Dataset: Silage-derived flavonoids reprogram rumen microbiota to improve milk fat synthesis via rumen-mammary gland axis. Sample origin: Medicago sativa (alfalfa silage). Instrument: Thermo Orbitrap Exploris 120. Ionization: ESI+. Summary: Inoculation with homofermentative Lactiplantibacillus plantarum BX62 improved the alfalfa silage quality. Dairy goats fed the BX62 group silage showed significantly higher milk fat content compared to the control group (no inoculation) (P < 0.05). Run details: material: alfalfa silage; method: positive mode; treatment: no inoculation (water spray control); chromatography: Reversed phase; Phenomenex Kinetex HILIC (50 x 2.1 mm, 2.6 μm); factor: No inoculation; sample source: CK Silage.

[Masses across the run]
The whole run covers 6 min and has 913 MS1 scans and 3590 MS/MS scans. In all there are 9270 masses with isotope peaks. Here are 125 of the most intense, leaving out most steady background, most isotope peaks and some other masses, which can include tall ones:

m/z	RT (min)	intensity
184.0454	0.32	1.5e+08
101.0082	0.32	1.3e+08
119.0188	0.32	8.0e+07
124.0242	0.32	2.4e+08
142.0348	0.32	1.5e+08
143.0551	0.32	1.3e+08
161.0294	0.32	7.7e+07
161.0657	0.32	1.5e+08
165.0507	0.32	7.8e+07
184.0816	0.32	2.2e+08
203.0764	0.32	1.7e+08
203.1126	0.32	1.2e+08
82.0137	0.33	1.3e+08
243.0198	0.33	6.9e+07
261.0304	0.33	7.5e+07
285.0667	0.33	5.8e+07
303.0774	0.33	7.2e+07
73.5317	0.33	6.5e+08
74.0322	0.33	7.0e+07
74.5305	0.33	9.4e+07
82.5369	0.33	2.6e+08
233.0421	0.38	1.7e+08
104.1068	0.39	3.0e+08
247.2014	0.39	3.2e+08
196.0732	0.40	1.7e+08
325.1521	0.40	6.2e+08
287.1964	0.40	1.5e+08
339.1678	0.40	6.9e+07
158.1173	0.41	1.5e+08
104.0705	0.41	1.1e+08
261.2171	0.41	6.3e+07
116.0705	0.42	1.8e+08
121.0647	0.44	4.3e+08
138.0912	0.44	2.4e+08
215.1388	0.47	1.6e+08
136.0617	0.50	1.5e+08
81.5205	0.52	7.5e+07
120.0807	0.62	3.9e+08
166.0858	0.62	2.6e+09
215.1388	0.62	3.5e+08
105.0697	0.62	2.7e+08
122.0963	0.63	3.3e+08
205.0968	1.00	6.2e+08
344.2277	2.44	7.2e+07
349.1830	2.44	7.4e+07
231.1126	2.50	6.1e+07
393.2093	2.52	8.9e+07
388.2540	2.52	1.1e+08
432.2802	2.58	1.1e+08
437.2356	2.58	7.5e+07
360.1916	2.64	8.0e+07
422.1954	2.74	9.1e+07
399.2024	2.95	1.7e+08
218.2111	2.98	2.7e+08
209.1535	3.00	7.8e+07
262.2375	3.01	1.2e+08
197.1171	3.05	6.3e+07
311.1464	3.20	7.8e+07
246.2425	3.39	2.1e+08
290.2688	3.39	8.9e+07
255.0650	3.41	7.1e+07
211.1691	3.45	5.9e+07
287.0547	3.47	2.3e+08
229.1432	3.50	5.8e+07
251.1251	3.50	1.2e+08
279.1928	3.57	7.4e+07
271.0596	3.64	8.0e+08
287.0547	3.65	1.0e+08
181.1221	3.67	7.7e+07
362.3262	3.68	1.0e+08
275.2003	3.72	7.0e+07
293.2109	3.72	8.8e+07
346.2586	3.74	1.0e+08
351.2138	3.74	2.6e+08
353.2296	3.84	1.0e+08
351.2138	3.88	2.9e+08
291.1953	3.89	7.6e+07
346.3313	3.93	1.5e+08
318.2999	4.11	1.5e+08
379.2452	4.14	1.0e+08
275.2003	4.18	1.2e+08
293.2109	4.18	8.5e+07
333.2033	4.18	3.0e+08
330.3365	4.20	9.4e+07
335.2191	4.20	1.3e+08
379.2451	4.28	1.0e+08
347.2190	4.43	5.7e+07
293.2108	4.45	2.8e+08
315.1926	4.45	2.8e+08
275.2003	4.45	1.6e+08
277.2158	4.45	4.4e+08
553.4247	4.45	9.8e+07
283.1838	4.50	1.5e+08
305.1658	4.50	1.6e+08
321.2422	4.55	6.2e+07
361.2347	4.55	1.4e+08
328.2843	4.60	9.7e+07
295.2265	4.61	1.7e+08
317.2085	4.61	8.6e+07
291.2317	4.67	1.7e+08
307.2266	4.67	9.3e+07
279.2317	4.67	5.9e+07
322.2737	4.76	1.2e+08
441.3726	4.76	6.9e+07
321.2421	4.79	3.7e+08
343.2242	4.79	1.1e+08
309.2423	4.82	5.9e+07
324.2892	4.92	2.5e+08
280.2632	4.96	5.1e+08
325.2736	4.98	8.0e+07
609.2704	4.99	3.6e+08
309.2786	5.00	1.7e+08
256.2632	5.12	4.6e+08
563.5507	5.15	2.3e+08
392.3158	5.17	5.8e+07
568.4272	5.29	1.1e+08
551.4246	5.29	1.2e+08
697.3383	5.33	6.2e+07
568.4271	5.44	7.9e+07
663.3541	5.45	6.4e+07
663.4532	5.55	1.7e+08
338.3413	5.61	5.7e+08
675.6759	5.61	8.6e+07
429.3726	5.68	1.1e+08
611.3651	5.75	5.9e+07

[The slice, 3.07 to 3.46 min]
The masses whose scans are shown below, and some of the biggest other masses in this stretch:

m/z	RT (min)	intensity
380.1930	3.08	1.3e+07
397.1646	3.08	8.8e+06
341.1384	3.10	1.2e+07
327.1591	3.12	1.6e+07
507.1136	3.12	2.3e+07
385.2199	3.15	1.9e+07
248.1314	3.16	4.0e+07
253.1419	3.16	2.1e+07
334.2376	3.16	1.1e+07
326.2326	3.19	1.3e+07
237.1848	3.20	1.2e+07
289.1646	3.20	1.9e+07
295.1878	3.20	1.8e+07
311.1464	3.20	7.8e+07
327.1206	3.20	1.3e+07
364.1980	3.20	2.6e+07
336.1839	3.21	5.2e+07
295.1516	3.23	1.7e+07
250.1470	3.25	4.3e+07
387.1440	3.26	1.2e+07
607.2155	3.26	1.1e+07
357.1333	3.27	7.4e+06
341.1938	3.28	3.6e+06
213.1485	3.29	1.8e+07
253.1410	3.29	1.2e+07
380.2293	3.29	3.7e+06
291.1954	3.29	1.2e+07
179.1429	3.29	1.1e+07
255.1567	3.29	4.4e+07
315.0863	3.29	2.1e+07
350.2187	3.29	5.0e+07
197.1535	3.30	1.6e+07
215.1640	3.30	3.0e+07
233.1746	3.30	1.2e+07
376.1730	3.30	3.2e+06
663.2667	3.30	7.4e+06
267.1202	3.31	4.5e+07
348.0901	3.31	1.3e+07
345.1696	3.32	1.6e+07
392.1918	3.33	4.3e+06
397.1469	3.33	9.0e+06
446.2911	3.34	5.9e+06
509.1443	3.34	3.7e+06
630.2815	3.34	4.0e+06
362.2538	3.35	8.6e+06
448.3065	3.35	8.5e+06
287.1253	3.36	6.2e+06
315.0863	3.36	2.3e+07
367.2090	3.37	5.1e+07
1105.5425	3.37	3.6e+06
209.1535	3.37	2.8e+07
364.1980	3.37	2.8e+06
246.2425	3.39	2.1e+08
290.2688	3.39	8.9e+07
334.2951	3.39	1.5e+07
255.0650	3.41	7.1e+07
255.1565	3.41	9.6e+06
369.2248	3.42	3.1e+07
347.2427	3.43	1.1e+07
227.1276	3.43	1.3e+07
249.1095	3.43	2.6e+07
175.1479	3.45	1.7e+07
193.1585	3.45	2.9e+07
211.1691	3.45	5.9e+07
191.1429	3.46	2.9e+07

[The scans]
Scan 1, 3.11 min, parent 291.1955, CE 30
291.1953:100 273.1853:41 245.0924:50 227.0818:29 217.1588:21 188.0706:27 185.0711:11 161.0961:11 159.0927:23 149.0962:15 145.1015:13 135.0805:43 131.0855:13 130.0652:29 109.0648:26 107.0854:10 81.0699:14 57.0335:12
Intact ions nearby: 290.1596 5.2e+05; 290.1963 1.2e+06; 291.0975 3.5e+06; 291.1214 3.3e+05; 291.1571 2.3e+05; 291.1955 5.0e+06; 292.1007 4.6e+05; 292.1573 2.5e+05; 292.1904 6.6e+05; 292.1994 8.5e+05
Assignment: Ion formula C18H27O3+; adduct and structure open.
Peak assignments:
57.0335 C3H5O+
81.0699 C6H9+
107.0854 C8H11+
109.0648 C7H9O+
131.0855 C10H11+
135.0805 C9H11O+
145.1015 C11H13+
149.0962 C10H13O+
161.0961 C11H13O+
217.1588 C15H21O+ loss of C3H6O2
273.1853 C18H25O2+ loss of H2O
291.1953 C18H27O3+ precursor

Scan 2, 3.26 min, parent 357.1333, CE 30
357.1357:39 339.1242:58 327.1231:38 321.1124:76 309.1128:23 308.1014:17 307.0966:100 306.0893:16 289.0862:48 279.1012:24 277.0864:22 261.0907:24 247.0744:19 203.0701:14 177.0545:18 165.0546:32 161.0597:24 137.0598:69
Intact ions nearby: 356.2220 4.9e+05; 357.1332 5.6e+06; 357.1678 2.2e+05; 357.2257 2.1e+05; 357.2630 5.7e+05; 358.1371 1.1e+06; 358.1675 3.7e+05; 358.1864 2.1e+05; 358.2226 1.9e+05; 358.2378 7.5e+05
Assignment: Precursor ion composition C20H21O6+; no structure assigned.
Peak assignments:
137.0598 C8H9O2+
161.0597 C10H9O2+
165.0546 C9H9O3+
177.0545 C10H9O3+
203.0701 C12H11O3+
247.0744 C17H11O2+
261.0907 C18H13O2+
277.0864 C18H13O3+
279.1012 C18H15O3+ loss of C2H6O3
289.0862 C19H13O3+
306.0893 C19H14O4+•
307.0966 C19H15O4+
309.1128 C19H17O4+ loss of CH4O2
321.1124 C20H17O4+ loss of 2 H2O
327.1231 C19H19O5+ loss of CH2O
357.1357 C20H21O6+ precursor

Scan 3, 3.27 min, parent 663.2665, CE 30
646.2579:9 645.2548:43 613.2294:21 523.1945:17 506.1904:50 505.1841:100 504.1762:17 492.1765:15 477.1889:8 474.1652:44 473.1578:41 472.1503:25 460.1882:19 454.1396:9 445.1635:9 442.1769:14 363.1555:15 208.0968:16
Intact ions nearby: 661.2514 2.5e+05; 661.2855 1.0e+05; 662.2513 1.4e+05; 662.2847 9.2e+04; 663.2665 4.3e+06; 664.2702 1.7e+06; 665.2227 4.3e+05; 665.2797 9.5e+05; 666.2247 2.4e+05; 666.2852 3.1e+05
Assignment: Tentative composition C34H39N4O10+.
Peak assignments:
208.0968 C11H14NO3+
363.1555 C18H23N2O6+
442.1769 C26H24N3O4+
454.1396 C26H20N3O5+
460.1882 C28H28O6+•
472.1503 C26H22N3O6+
473.1578 C26H23N3O6+•
474.1652 C26H24N3O6+
492.1765 C26H26N3O7+
504.1762 C27H26N3O7+
506.1904 C24H30N2O10+•
523.1945 C27H29N3O8+•
613.2294 C33H33N4O8+
645.2548 C34H37N4O9+ loss of H2O

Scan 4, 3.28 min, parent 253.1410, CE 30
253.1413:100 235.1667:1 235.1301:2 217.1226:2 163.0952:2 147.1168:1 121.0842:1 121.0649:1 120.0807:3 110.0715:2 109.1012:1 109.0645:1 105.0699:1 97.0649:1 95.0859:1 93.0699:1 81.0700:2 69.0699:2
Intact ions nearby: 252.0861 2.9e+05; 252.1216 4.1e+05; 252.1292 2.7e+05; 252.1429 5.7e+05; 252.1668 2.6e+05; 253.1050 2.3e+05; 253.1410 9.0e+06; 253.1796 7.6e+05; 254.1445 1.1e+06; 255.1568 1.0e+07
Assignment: Neutral losses: H2O to 235.1301. Low-mass fragments fit 120.0807 C8H10N+, 110.0715 C5H8N3+, 109.1012 C8H13+, 97.0649 C6H9O+, 95.0859 C7H11+, 81.0700 C6H9+, 69.0699 C5H9+. Often a marker: 120.0807 (phenylalanine immonium), 110.0715 (histidine immonium); isomers are possible.

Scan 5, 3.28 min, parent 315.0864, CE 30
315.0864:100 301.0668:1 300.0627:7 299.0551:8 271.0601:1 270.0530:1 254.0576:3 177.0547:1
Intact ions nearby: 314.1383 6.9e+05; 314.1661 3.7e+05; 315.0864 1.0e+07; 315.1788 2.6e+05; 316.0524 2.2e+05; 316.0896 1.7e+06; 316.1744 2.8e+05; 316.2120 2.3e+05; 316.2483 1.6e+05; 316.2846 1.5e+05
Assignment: Neutral formula C17H14O6 ([M+H]+); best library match Velutin, SMILES COc1cc(O)c2c(=O)cc(-c3ccc(O)c(OC)c3)oc2c1. Alternative with the same formula: 3,7-Dihydroxy-3',4'-dimethoxyflavone (COc1ccc(-c2oc3cc(O)ccc3c(=O)c2O)cc1OC). (Phenylpropanoids and polyketides > Flavonoids).
Peak assignments:
254.0576 C15H10O4+•
271.0601 C15H11O5+ loss of C2H4O
299.0551 C16H11O6+ loss of CH4
300.0627 C16H12O6+•
315.0864 C17H15O6+ precursor

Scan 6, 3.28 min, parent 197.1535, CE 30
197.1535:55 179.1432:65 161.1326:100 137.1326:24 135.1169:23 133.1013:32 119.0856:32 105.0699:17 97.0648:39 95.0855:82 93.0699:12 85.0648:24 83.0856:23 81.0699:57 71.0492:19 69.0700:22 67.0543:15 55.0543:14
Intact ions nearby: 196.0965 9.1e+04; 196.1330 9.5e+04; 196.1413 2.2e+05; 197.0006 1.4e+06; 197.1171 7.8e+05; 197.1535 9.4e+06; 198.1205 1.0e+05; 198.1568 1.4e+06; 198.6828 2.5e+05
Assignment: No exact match. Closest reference: 12-Hydroxy lauric acid, O=C(O)CCCCCCCCCCCO ([M+H-H2O]+ 199.1693), shifted by -2.0157 (-H2). Ion formula C12H21O2+. Treat the relationship as a lead only.
Peak assignments:
55.0543 C4H7+
67.0543 C5H7+
69.0700 C5H9+
71.0492 C4H7O+
81.0699 C6H9+
83.0856 C6H11+
85.0648 C5H9O+
93.0699 C7H9+
95.0855 C7H11+
97.0648 C6H9O+
105.0699 C8H9+
119.0856 C9H11+
133.1013 C10H13+
135.1169 C10H15+ loss of C2H6O2
137.1326 C10H17+ loss of C2H4O2
161.1326 C12H17+ loss of 2 H2O
179.1432 C12H19O+ loss of H2O
197.1535 C12H21O2+ precursor

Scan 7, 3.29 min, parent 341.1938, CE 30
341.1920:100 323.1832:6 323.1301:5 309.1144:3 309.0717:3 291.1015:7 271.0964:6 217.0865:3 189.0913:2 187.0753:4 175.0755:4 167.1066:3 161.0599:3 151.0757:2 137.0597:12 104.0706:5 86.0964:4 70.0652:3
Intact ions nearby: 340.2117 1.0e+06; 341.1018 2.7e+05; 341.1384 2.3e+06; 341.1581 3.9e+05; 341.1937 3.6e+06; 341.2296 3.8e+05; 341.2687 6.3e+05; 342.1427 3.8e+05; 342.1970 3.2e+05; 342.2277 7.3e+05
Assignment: Neutral losses: H2O to 323.1832. Low-mass fragments fit 137.0597 C8H9O2+, 104.0706 C4H10NO2+, 86.0964 C5H12N+, 70.0652 C4H8N+. Often a marker: 86.0964 (leucine or isoleucine immonium), 70.0652 (proline immonium); isomers are possible. The spectrum may be mixed.

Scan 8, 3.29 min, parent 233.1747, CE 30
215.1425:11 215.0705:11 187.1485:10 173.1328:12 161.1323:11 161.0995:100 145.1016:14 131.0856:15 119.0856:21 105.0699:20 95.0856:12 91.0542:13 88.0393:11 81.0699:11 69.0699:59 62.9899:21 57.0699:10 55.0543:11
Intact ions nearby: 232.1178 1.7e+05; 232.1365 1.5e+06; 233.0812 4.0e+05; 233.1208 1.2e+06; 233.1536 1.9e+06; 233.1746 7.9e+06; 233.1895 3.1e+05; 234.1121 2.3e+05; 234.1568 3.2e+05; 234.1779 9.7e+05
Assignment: Ion formula C12H25O4+; adduct and structure open. Another ion of the same compound would help confirm this.
Peak assignments:
55.0543 C4H7+
57.0699 C4H9+
69.0699 C5H9+
81.0699 C6H9+
91.0542 C7H7+
95.0856 C7H11+
105.0699 C8H9+
119.0856 C9H11+
131.0856 C10H11+
145.1016 C11H13+
161.1323 C12H17+

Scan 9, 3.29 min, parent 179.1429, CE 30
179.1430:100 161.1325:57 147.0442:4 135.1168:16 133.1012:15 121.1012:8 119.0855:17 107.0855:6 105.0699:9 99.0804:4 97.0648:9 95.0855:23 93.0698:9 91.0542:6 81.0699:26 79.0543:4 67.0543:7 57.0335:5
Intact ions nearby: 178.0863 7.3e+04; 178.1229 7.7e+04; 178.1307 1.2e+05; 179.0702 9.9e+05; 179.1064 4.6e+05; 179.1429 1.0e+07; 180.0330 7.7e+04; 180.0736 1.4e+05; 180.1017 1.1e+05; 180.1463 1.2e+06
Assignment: Comes out with scan 6, whose fragments include this mass, so it may be a piece formed before the scan. Going by this scan only: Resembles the [M+H-2H2O]+ spectrum of 10-Hydroxydecanoic acid (O=C(O)CCCCCCCCCO, m/z 153.1274); the precursor differs by +C2H2. Ion formula C12H19O+. Probably C2H2 more (two carbons and a double bond); the site is not known. The formula is firmer than the structure.
Peak assignments:
57.0335 C3H5O+
67.0543 C5H7+
79.0543 C6H7+
81.0699 C6H9+ loss of C6H10O
91.0542 C7H7+ loss of C5H12O
93.0698 C7H9+ loss of C5H10O
95.0855 C7H11+ loss of C5H8O
97.0648 C6H9O+ loss of C6H10
105.0699 C8H9+ loss of C4H10O
107.0855 C8H11+ loss of C4H8O
119.0855 C9H11+ loss of C3H8O
121.1012 C9H13+ loss of C3H6O
133.1012 C10H13+ loss of C2H6O
135.1168 C10H15+ loss of C2H4O
161.1325 C12H17+ loss of H2O
179.1430 C12H19O+ precursor

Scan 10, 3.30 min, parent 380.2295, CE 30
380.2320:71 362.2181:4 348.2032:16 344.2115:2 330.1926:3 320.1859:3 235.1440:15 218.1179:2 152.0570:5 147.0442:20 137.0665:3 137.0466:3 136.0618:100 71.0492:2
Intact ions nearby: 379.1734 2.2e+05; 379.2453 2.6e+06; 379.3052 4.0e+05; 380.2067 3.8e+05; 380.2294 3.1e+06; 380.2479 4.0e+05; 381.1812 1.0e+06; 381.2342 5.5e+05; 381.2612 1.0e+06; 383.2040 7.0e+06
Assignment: Neutral losses: CH4O to 348.2032. Ranked ion formulas (unconfirmed): C18H30N5O4+ 0.82. The first would be C18H29N5O4 as [M+H]+. Under C18H30N5O4+: peaks explained: 362.2181 C18H28N5O3+, 348.2032 C17H26N5O3+, 235.1440 C13H19N2O2+, 152.0570 C5H6N5O+, 147.0442 C9H7O2+, 136.0618 C5H6N5+.

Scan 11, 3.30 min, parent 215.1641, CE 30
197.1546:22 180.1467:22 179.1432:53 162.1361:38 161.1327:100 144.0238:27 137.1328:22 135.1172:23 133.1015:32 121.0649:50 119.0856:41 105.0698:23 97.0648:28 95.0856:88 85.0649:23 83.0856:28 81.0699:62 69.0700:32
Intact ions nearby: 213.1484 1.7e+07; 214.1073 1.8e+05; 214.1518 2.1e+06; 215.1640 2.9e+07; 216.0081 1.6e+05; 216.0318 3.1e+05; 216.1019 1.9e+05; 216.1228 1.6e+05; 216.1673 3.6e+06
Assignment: C12H23O3+; most likely C12H22O3 as [M+H]+. No structure assigned.
Peak assignments:
69.0700 C5H9+
81.0699 C6H9+
83.0856 C6H11+
85.0649 C5H9O+
95.0856 C7H11+
97.0648 C6H9O+
105.0698 C8H9+
119.0856 C9H11+
133.1015 C10H13+
135.1172 C10H15+
137.1328 C10H17+ loss of C2H6O3
161.1327 C12H17+ loss of 3 H2O
179.1432 C12H19O+ loss of 2 H2O
197.1546 C12H21O2+ loss of H2O

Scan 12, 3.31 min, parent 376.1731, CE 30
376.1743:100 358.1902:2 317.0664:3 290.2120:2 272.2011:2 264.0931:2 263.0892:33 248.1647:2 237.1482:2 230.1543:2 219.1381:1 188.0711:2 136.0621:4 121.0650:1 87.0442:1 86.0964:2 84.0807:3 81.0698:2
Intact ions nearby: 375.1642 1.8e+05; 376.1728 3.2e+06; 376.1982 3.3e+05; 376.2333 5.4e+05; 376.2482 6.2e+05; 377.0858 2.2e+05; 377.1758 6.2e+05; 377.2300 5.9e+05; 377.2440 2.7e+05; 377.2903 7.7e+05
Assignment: C18H27NNaO6+; most likely C18H27NO6 as [M+Na]+. No structure assigned. Likely class: Carboxylic acids and derivatives. Another ion of the same compound would help confirm this.
Peak assignments:
81.0698 C6H9+
84.0807 C5H10N+
86.0964 C5H12N+
87.0442 C4H7O2+
121.0650 C8H9O+
188.0711 C11H10NO2+
219.1381 C14H19O2+
230.1543 C15H20NO+
237.1482 C14H21O3+
248.1647 C15H22NO2+
263.0892 C12H16NaO5+
376.1743 C18H27NNaO6+ precursor

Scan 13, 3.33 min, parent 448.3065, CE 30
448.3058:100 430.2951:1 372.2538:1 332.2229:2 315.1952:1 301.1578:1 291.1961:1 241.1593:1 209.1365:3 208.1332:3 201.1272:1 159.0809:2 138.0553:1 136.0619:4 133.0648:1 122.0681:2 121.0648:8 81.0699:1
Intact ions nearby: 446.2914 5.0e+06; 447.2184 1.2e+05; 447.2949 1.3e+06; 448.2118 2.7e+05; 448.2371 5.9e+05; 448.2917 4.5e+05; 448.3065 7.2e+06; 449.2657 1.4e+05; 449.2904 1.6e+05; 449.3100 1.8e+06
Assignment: Low-mass fragments fit 138.0553 C7H8NO2+, 136.0619 C5H6N5+, 121.0648 C8H9O+, 81.0699 C6H9+. Often a marker: 136.0619 (protonated adenine); isomers are possible.

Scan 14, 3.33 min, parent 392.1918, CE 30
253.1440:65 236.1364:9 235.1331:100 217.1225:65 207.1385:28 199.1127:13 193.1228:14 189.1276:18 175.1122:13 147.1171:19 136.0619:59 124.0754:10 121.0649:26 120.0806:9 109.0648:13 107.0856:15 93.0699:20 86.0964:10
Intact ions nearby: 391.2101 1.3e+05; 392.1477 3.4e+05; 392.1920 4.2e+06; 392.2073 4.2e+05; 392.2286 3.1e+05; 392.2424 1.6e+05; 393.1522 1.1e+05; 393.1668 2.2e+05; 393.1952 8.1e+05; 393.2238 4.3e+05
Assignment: C17H30NO9+; most likely C17H26O9 as [M+NH4]+. No structure assigned. Another ion of the same compound would help confirm this.
Peak assignments:
93.0699 C7H9+
107.0856 C8H11+
109.0648 C7H9O+
121.0649 C8H9O+
147.1171 C11H15+
175.1122 C12H15O+
189.1276 C13H17O+
193.1228 C12H17O2+
199.1127 C14H15O+
207.1385 C13H19O2+
217.1225 C14H17O2+
235.1331 C14H19O3+
253.1440 C14H21O4+

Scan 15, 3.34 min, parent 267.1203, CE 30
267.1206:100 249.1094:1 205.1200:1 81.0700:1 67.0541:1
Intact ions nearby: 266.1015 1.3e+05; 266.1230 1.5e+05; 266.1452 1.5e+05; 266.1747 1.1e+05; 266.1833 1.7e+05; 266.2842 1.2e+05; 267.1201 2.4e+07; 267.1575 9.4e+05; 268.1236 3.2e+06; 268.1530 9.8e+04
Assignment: Tentative composition C12H20NaO5+.
Peak assignments:
67.0541 C5H7+
81.0700 C6H9+
205.1200 C11H18NaO2+ loss of CH2O3
249.1094 C12H18NaO4+ loss of H2O
267.1206 C12H20NaO5+ precursor
Possible structures for C12H20O5 [M+Na]+ (probability):
24% Phomolide G, CCCC1CC(O)C(O)C=CC(O)CC(=O)O1
76% not listed

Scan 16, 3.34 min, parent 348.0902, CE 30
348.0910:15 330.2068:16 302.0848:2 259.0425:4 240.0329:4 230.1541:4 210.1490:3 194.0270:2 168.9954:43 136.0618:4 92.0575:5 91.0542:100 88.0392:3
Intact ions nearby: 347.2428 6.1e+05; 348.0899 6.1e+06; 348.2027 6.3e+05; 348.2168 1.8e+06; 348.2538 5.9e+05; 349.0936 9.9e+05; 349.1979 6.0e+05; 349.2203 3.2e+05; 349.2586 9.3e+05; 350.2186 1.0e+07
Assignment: Low-mass fragments fit 91.0542 C7H7+. Often a marker: 91.0542 (benzyl or tropylium); isomers are possible. Ranked ion formulas (unconfirmed): C17H18NO5S+ 0.48.

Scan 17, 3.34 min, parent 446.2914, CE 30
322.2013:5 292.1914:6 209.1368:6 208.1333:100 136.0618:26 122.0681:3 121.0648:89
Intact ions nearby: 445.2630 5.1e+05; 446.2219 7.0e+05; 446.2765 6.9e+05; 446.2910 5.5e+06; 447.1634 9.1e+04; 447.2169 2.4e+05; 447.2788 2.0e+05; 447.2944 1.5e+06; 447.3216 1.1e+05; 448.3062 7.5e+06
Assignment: Low-mass fragments fit 136.0618 C5H6N5+, 121.0648 C8H9O+. Often a marker: 136.0618 (protonated adenine); isomers are possible.

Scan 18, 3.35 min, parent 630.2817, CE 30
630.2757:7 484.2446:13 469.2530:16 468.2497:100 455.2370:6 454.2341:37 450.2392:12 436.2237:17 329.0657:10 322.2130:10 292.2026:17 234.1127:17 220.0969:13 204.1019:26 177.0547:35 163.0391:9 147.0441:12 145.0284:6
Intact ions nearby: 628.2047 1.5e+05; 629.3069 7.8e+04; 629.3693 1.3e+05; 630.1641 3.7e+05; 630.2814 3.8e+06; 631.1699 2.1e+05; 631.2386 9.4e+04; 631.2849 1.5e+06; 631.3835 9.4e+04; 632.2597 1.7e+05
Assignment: C35H40N3O8+; most likely C35H39N3O8 as [M+H]+. No structure assigned. Likely class: Cinnamic acids and derivatives.
Peak assignments:
145.0284 C9H5O2+
147.0441 C9H7O2+
163.0391 C9H7O3+
177.0547 C10H9O3+
204.1019 C12H14NO2+
220.0969 C12H14NO3+
234.1127 C13H16NO3+
292.2026 C16H26N3O2+
322.2130 C17H28N3O3+
329.0657 C17H13O7+
436.2237 C25H30N3O4+
450.2392 C26H32N3O4+
454.2341 C25H32N3O5+
468.2497 C26H34N3O5+
484.2446 C26H34N3O6+
630.2757 C35H40N3O8+ precursor
Possible structures for C35H39N3O8 [M+H]+ (probability):
28% COc1cc(C=CC(=O)NCCCCN(CCCNC(=O)C=Cc2ccc(O)cc2)C(=O)C=Cc2ccc(O)c(O)c2)ccc1O
27% COc1cc(C=CC(=O)NCCCN(CCCCNC(=O)C=Cc2ccc(O)cc2)C(=O)C=Cc2ccc(O)c(O)c2)ccc1O
45% not listed

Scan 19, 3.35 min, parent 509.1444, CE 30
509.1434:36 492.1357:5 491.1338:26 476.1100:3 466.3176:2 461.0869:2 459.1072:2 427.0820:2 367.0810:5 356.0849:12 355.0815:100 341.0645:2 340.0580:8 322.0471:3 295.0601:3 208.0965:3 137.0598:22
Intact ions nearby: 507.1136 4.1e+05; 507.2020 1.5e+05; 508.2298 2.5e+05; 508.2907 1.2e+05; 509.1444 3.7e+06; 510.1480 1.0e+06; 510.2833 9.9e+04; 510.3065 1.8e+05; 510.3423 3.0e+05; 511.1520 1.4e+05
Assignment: C27H25O10+; most likely C27H24O10 as [M+H]+. No structure assigned.
Peak assignments:
137.0598 C8H9O2+
355.0815 C19H15O7+
367.0810 C20H15O7+
491.1338 C27H23O9+ loss of H2O
509.1434 C27H25O10+ precursor
Possible structures for C27H24O10 [M+H]+ (probability):
14% COc1cc(C2c3c(cc(OC)c(O)c3OC)-c3oc4cc(O)cc(O)c4c(=O)c3C2CO)ccc1O
86% not listed

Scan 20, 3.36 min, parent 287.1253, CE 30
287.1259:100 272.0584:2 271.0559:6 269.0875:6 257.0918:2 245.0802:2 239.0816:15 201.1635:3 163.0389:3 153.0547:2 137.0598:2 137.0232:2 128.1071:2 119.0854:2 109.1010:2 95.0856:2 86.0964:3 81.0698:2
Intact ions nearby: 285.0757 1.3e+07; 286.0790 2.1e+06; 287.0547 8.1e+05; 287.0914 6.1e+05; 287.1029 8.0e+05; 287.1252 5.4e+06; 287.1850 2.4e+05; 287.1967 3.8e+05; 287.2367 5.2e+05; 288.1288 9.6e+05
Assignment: Low-mass fragments fit 153.0547 C8H9O3+, 137.0598 C8H9O2+, 128.1071 C7H14NO+, 119.0854 C9H11+, 109.1010 C8H13+, 95.0856 C7H11+, 86.0964 C5H12N+, 81.0698 C6H9+. Often a marker: 86.0964 (leucine or isoleucine immonium); isomers are possible.

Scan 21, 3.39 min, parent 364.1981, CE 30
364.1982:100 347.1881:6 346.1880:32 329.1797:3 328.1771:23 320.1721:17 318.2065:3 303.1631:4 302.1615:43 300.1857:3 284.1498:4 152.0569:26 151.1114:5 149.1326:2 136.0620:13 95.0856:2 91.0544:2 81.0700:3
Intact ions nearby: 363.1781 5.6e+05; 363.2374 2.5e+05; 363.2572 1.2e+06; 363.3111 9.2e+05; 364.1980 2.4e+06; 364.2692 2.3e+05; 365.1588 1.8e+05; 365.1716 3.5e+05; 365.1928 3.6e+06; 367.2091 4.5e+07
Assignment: C17H26N5O4+; most likely C17H25N5O4 as [M+H]+. No structure assigned.
Peak assignments:
81.0700 C6H9+
91.0544 C7H7+
95.0856 C7H11+
136.0620 C5H6N5+
149.1326 C11H17+
151.1114 C10H15O+
152.0569 C5H6N5O+
284.1498 C15H18N5O+
302.1615 C15H20N5O2+ loss of C2H6O2
320.1721 C15H22N5O3+ loss of C2H4O
328.1771 C17H22N5O2+ loss of 2 H2O
346.1880 C17H24N5O3+ loss of H2O
364.1982 C17H26N5O4+ precursor
Possible structures for C17H25N5O4 [M+H]+ (probability):
18% O=C(O)CCCCCCCCCCC(=O)Nc1nc2[nH]cnc2c(=O)[nH]1 (in silico)
82% not listed

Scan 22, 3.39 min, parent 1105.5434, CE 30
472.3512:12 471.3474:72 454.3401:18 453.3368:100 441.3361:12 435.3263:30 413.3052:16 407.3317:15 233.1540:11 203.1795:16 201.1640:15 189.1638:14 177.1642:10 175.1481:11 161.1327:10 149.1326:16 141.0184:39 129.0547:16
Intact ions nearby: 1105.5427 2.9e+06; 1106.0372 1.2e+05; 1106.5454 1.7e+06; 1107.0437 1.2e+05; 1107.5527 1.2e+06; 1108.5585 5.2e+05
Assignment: Tentatively CC1OC(OC2C(OC3C(OC4CCC5(C)C(CCC6(C)C5CC=C5C7CC(C)(C(=O)OC8OC(CO)C(O)C(O)C8O)CC(O)C7(C)CCC56C)C4(C)CO)OC(C(=O)O)C(O)C3O)OCC(O)C2O)C(O)C(O)C1O or a related isomer (C53H84O24, [M+H]+).
Peak assignments:
129.0547 C6H9O3+
141.0184 C6H5O4+
149.1326 C11H17+
161.1327 C12H17+
175.1481 C13H19+
177.1642 C13H21+
189.1638 C14H21+
201.1640 C15H21+
203.1795 C15H23+
233.1540 C15H21O2+
407.3317 C29H43O+
413.3052 C27H41O3+
435.3263 C30H43O2+
441.3361 C29H45O3+
453.3368 C30H45O3+
471.3474 C30H47O4+

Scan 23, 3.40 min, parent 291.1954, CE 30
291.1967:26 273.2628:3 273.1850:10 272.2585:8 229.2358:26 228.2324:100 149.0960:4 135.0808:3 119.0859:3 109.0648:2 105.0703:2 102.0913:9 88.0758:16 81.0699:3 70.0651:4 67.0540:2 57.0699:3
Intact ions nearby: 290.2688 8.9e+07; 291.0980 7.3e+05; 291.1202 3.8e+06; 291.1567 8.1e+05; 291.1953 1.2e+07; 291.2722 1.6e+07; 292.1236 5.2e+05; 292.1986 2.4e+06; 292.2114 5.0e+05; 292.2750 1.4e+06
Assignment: Tentative composition C18H27O3+. The spectrum may be mixed.

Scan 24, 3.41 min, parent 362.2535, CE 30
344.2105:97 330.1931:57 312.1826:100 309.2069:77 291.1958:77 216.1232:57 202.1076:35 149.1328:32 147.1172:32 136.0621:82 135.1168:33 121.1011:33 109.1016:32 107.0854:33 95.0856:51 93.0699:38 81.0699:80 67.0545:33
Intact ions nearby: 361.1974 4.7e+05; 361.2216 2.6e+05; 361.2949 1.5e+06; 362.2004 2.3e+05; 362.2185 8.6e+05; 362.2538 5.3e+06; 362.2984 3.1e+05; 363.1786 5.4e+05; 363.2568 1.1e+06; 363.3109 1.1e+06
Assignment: Ion formula C18H36NO6+; adduct and structure open.
Peak assignments:
67.0545 C5H7+
81.0699 C6H9+
93.0699 C7H9+
95.0856 C7H11+
107.0854 C8H11+
109.1016 C8H13+
121.1011 C9H13+
135.1168 C10H15+
147.1172 C11H15+
149.1328 C11H17+
202.1076 C9H16NO4+
216.1232 C10H18NO4+
291.1958 C18H27O3+
309.2069 C18H29O4+ loss of 2 H2O + NH3

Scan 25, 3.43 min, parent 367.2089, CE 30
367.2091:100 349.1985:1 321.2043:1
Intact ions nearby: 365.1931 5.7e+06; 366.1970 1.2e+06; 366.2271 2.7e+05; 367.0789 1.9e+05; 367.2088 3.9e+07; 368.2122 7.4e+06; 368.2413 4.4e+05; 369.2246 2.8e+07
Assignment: Ion formula C18H32NaO6+; adduct and structure open. This scan alone may not settle the call.
Peak assignments:
321.2043 C17H30NaO4+ loss of CH2O2
349.1985 C18H30NaO5+ loss of H2O
367.2091 C18H32NaO6+ precursor
Possible structures for C18H32O6 [M+Na]+ (probability):
22% 10,11-dihydroxy-9,12-dioxooctadecanoic acid, CCCCCCC(=O)C(O)C(O)C(=O)CCCCCCCC(=O)O
4% delta14-9-PhytoF, CCC(O)C=CC(O)C1CC(O)C(CCCCCCCC(=O)O)O1
74% not listed

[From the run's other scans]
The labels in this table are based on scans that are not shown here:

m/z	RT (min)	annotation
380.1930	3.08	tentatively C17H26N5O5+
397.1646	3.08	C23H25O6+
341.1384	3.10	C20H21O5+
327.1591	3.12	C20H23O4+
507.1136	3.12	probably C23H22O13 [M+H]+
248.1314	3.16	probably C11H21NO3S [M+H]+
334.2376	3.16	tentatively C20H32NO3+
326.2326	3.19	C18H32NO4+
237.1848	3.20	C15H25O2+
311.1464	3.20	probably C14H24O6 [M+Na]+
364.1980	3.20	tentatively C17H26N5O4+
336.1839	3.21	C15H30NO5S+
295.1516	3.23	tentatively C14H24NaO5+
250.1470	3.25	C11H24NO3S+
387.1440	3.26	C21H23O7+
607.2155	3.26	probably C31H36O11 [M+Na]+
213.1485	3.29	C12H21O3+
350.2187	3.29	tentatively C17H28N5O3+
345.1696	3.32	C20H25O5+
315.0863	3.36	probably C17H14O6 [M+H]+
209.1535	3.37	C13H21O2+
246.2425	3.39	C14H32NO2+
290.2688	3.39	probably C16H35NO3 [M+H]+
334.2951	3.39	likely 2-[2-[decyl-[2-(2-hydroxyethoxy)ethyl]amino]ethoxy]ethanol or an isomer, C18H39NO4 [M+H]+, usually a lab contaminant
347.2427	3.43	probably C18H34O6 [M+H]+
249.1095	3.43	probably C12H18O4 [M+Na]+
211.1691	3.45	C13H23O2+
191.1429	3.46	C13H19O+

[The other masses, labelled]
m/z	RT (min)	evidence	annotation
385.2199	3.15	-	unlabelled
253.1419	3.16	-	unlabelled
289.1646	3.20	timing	probably [M+H]+ of the molecule that gives 311.1464 (C14H24O6)
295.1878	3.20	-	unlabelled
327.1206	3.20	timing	probably [M+K]+ of the molecule that gives 311.1464 (C14H24O6)
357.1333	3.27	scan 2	C20H21O6+
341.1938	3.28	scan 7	unlabelled
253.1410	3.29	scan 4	unlabelled
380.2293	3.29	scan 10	unlabelled
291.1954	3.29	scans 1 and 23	C18H27O3+
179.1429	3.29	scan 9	C12H19O+
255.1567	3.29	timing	probably [M+Na]+ of the molecule that gives 233.1746 (C12H24O4)
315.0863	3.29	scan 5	putatively Velutin or an isomer, C17H14O6 [M+H]+
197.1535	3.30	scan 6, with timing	probably [M+H-2H2O]+ of the molecule that gives 233.1746 (C12H24O4)
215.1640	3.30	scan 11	probably C12H22O3 [M+H]+
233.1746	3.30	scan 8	probably C12H25O4+, which with 255.1567 and 197.1535 fits [M+H]+ of C12H24O4
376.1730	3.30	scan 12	probably C18H27NO6 [M+Na]+
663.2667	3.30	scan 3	tentatively C34H39N4O10+
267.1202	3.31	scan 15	tentatively C12H20NaO5+
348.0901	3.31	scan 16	unlabelled
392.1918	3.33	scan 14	probably C17H26O9 [M+NH4]+
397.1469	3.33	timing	probably [M+Na]+ of the molecule that gives 392.1918 (C17H26O9)
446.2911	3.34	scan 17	unlabelled
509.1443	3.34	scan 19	probably C27H24O10 [M+H]+
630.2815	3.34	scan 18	probably C35H39N3O8 [M+H]+
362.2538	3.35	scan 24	C18H36NO6+
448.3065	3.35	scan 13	unlabelled
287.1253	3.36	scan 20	unlabelled
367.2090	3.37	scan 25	probably C18H32NaO6+
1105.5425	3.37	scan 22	tentatively CC1OC(OC2C(OC3C(OC4CCC5(C)C(CCC6(C)C5CC=C5C7CC(C)(C(=O)OC8OC(CO)C(O)C(O)C8O)CC(O)C7(C)CCC56C)C4(C)CO)OC(C(=O)O)C(O)C3O)OCC(O)C2O)C(O)C(O)C1O or an isomer, C53H84O24 [M+H]+
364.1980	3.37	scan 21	probably C17H25N5O4 [M+H]+
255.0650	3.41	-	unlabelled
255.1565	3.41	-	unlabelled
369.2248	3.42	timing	probably [M+Na]+ of the molecule that gives 347.2427 (C18H34O6)
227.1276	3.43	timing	probably [M+H]+ of the molecule that gives 249.1095 (C12H18O4)
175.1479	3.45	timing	probably [M+H-2H2O]+ of the molecule that gives 211.1691 (C13H22O2)
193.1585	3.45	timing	probably [M+H-H2O]+ of the molecule that gives 211.1691 (C13H22O2)

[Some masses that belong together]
- At 3.20 min, 3 masses probably come from one molecule, C14H24O6: 311.1464 [M+Na]+, 289.1646 [M+H]+ and 327.1206 [M+K]+.
- At 3.30 min, 3 masses probably come from one molecule, C12H24O4: 233.1746 [M+H]+, 255.1567 [M+Na]+ and 197.1535 [M+H-2H2O]+.
- At 3.33 min, 2 masses probably come from one molecule, C17H26O9: 392.1918 [M+NH4]+ and 397.1469 [M+Na]+.
- At 3.43 min, 2 masses probably come from one molecule, C18H34O6: 347.2427 [M+H]+ and 369.2248 [M+Na]+.
- At 3.43 min, 2 masses probably come from one molecule, C12H18O4: 249.1095 [M+Na]+ and 227.1276 [M+H]+.
- At 3.45 min, 3 masses probably come from one molecule, C13H22O2: 211.1691 [M+H]+, 193.1585 [M+H-H2O]+ and 175.1479 [M+H-2H2O]+.